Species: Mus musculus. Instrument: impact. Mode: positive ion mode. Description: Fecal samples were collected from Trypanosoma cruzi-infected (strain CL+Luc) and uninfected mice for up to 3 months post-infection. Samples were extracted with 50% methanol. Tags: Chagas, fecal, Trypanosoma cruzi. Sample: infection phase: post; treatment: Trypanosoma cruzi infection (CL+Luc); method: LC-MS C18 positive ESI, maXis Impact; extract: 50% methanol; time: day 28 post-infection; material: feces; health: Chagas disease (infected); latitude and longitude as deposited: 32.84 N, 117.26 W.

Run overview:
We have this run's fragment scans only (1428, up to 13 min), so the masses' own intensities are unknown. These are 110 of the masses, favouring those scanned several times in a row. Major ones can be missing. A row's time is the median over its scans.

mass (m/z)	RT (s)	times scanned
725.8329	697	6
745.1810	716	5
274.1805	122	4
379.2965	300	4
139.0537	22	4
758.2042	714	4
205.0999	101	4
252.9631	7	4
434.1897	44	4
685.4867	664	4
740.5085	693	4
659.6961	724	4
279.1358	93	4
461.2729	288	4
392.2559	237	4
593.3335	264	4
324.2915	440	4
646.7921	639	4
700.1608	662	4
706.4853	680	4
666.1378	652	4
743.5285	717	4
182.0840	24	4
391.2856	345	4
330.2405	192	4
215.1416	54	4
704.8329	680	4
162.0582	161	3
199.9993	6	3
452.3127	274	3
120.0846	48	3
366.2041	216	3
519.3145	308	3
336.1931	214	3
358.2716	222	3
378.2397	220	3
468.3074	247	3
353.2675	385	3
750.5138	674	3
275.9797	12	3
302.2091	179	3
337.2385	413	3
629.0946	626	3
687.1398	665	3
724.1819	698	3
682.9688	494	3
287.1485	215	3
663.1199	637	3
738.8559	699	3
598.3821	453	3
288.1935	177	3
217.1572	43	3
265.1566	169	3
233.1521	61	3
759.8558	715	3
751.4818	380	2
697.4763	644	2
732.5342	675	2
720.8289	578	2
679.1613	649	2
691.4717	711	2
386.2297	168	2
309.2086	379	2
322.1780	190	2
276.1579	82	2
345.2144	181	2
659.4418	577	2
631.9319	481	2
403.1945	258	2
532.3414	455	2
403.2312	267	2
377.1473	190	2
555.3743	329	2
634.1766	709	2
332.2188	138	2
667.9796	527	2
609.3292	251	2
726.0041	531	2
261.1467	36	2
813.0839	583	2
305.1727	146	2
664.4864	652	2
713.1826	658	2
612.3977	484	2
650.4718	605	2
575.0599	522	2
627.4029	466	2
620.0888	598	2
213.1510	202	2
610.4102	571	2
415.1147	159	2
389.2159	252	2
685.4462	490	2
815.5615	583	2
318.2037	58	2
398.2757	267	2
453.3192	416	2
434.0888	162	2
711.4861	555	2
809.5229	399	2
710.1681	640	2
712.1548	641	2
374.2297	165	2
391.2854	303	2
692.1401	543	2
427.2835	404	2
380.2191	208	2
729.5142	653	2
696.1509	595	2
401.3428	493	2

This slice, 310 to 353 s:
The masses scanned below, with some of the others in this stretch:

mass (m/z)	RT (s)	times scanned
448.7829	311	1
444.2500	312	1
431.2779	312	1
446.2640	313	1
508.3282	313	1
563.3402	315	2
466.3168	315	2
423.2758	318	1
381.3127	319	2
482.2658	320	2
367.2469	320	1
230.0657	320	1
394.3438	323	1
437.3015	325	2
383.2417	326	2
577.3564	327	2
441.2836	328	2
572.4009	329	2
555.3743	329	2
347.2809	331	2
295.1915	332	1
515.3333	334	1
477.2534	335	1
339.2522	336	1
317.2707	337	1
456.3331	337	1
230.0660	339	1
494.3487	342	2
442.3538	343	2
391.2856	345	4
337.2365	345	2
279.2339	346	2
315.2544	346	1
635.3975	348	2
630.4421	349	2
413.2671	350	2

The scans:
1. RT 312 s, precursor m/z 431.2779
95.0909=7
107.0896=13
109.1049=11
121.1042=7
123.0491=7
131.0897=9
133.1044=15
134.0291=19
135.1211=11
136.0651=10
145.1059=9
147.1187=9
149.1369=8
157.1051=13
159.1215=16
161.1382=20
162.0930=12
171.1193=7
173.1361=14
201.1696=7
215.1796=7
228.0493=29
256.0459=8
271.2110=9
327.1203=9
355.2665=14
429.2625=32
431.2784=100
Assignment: Fragment formulas: 171.1193 C13H15+, 147.1187 C11H15+. The ion is C24H40NaO5+. Some main peaks are unassigned, so the spectrum may be mixed.

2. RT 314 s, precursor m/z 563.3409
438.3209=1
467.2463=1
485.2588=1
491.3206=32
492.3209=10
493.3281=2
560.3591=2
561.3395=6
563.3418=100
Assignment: Best ion formula, uncertain: C27H51N2O8S+. This scan alone may not settle the call.
Possible structures for C27H50N2O8S [M+H]+ (probability):
- 0.12 C[N+](C)(C)CC(CC(=O)[O-])OC(=O)CCCCCCCC=CCCCCCCCC(=O)NCCS(=O)(=O)O (in silico)
- 0.88 something else

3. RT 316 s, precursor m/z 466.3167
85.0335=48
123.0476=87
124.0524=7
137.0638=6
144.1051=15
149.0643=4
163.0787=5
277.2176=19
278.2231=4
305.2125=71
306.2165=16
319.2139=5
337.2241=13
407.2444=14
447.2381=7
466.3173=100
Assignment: Assigned ions: 407.2444 C23H35O6+, 319.2139 C16H31O6+, 305.2125 C19H29O3+, 277.2176 C18H29O2+. The ion is C26H44NO6+.

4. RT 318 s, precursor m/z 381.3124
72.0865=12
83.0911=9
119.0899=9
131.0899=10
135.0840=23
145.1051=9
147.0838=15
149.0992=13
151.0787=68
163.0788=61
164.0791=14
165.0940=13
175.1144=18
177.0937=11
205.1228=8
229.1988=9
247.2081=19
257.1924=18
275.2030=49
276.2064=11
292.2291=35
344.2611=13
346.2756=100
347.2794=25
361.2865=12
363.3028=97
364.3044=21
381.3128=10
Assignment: Best ion formula, uncertain: C22H41N2O3+. This scan alone may not settle the call.

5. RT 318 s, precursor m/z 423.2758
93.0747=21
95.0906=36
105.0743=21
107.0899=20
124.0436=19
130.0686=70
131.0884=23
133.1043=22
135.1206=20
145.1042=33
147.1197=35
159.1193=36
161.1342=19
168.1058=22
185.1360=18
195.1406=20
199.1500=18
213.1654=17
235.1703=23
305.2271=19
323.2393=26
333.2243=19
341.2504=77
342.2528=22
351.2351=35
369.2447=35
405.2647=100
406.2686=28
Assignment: The ion is C24H39O6+. This scan alone may not settle the call.

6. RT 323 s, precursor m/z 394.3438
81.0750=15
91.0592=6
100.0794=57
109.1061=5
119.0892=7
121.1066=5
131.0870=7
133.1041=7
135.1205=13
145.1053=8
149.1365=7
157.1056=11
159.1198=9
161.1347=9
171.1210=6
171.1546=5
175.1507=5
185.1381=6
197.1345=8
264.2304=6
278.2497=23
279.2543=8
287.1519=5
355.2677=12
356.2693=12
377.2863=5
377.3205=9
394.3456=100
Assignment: Mass differences fit NH3 to 377.3205.

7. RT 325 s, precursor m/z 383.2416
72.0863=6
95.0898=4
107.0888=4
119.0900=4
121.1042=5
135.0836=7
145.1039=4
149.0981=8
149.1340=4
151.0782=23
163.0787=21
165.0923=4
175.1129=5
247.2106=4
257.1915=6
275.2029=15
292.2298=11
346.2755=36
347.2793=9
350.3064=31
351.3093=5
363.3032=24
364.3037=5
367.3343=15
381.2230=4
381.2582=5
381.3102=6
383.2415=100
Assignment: Unknown.

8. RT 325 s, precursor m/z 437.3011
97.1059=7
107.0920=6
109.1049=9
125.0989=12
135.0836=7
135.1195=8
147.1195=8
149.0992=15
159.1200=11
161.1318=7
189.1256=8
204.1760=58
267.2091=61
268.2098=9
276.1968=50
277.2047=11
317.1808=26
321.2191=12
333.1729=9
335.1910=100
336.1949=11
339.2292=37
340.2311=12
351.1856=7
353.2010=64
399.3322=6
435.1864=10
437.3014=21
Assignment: Best ion formula, uncertain: C27H42NaO3+. Another ion of the same compound would help confirm this. Some main peaks are unassigned, so the spectrum may be mixed.

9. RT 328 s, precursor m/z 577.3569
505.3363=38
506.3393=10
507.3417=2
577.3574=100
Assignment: Ion C27H54NaO11+, likely [M+Na]+ of C27H54O11; structure open. Another ion of the same compound would help confirm this.

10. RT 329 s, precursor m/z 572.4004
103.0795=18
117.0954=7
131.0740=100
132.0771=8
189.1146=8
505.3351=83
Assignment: Comes out with scan 9, and the two masses fit one molecule, C27H54O11, as [M+Na]+ there and [M+NH4]+ here. So this ion is probably C27H58NO11+.

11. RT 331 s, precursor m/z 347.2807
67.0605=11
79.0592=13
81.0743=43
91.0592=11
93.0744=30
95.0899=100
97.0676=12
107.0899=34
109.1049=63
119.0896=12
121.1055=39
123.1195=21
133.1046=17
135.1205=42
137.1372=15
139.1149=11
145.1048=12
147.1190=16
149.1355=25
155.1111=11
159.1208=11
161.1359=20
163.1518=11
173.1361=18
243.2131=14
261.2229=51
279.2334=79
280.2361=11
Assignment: The ion is C19H39O5+. This scan alone may not settle the call. Some main peaks are unassigned, so the spectrum may be mixed.

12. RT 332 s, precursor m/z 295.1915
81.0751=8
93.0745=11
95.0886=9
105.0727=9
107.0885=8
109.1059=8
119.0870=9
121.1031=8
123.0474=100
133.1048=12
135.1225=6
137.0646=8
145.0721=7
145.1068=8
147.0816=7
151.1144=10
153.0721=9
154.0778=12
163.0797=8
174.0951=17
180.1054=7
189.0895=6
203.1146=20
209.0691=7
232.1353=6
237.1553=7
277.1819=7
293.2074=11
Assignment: Not annotated.

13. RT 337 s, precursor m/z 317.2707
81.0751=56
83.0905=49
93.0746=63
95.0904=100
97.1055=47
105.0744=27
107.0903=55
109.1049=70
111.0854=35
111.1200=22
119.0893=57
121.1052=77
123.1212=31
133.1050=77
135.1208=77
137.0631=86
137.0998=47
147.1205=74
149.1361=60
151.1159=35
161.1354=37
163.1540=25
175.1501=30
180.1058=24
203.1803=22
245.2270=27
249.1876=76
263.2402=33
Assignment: The ion is C18H37O4+. This scan alone may not settle the call. Some main peaks are unassigned, so the spectrum may be mixed.

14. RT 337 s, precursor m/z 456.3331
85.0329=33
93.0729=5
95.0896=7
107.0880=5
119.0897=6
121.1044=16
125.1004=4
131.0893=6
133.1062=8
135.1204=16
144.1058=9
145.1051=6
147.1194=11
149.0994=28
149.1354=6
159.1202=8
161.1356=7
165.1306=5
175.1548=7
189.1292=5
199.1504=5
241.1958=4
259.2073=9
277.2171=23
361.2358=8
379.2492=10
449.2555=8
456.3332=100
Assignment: Fragment formulas: 379.2492 C22H35O5+, 277.2171 C18H29O2+, 147.1194 C11H15+. Best ion formula, uncertain: C25H46NO6+.

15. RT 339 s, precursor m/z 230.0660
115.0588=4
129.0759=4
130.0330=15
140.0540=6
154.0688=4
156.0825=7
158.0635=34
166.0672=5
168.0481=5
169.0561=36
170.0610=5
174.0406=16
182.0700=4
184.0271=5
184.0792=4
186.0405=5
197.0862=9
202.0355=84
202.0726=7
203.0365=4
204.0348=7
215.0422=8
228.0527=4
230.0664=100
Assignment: Best ion formula, uncertain: C13H12NOS+. This scan alone may not settle the call.

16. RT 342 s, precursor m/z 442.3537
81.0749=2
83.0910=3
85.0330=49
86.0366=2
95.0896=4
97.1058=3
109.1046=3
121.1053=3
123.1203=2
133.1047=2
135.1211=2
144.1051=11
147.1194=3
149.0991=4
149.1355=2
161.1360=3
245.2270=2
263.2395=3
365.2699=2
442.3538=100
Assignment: Peaks explained: 365.2699 C22H37O4+, 263.2395 C18H31O+, 147.1194 C11H15+. Best ion formula, uncertain: C25H48NO5+.

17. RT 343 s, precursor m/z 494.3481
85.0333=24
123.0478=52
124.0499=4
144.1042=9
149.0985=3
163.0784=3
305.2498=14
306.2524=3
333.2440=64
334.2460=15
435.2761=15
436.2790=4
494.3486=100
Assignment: Best ion formula, uncertain: C28H48NO6+. This scan alone may not settle the call.

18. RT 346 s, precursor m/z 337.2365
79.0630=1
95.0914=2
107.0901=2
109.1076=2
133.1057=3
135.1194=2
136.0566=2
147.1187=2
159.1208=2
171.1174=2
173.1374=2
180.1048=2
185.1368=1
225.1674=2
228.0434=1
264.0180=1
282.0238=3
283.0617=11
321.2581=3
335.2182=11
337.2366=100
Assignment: No annotation.

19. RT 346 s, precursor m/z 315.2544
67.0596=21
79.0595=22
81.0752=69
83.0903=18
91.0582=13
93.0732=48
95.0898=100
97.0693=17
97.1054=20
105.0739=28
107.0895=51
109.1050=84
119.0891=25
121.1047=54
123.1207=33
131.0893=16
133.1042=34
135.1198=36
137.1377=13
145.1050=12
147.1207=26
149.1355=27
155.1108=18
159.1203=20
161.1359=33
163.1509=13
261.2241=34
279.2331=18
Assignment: Fragment formulas: 279.2331 C18H31O2+, 261.2241 C18H29O+, 163.1509 C12H19+. Ion C18H35O4+, likely [M+H]+ of C18H34O4; structure open. Some main peaks are unassigned, so the spectrum may be mixed.

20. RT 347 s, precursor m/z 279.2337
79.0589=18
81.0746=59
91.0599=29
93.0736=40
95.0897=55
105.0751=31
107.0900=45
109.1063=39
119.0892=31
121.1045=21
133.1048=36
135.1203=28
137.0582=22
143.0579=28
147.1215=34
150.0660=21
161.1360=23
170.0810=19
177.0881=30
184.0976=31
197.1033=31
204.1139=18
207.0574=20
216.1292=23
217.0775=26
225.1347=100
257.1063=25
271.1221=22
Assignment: Comes out with scan 19, and the two masses fit one molecule, C18H34O4, as [M+H]+ there and [M+H-2H2O]+ here. From this scan alone: Not annotated.

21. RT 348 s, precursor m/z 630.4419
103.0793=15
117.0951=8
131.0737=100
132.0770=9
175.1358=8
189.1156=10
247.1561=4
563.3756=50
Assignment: Best ion formula, uncertain: C30H64NO12+.

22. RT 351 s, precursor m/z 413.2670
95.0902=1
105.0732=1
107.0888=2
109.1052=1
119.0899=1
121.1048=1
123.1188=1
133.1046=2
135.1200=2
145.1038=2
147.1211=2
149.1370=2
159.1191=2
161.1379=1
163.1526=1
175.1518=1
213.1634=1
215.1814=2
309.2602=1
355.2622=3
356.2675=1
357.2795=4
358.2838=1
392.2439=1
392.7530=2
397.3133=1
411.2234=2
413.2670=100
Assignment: The ion is C24H38NaO4+. This scan alone may not settle the call.

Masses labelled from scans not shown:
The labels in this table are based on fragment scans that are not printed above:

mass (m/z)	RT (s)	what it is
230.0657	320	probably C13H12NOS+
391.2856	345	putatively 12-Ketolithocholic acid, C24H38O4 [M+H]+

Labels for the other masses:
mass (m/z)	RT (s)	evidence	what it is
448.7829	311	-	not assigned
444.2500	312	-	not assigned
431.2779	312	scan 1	probably C24H40NaO5+ (the spectrum may be mixed)
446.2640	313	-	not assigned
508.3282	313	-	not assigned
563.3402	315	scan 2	tentatively C27H51N2O8S+
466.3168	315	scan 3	probably C26H44NO6+
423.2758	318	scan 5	probably C24H39O6+
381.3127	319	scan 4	tentatively C22H41N2O3+
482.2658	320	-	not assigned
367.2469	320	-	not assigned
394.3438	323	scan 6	not assigned
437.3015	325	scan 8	tentatively C27H42NaO3+ (the spectrum may be mixed)
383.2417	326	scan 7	not assigned
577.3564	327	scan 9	probably C27H54O11 [M+Na]+
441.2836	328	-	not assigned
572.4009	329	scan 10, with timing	probably [M+NH4]+ of the molecule that gives 577.3564 (C27H54O11)
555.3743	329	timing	probably [M+H]+ of the molecule that gives 577.3564 (C27H54O11)
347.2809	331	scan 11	probably C19H39O5+ (the spectrum may be mixed)
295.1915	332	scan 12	not assigned
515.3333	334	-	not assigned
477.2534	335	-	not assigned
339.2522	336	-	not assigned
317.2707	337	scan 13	probably C18H37O4+ (the spectrum may be mixed)
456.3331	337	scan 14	tentatively C25H46NO6+
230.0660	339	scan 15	tentatively C13H12NOS+
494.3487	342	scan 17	tentatively C28H48NO6+
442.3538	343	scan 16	tentatively C25H48NO5+
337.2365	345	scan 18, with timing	probably [M+Na]+ of the molecule that gives 315.2544 (C18H34O4)
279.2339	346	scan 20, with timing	probably [M+H-2H2O]+ of the molecule that gives 315.2544 (C18H34O4)
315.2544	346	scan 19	probably C18H34O4 [M+H]+ (the spectrum may be mixed)
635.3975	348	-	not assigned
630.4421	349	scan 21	tentatively C30H64NO12+
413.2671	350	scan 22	probably C24H38NaO4+

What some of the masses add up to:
- At 327 s, 3 masses probably come from one molecule, C27H54O11: 577.3564 [M+Na]+, 555.3743 [M+H]+ and 572.4009 [M+NH4]+.
- At 346 s, 3 masses probably come from one molecule, C18H34O4: 315.2544 [M+H]+, 337.2365 [M+Na]+ and 279.2339 [M+H-2H2O]+.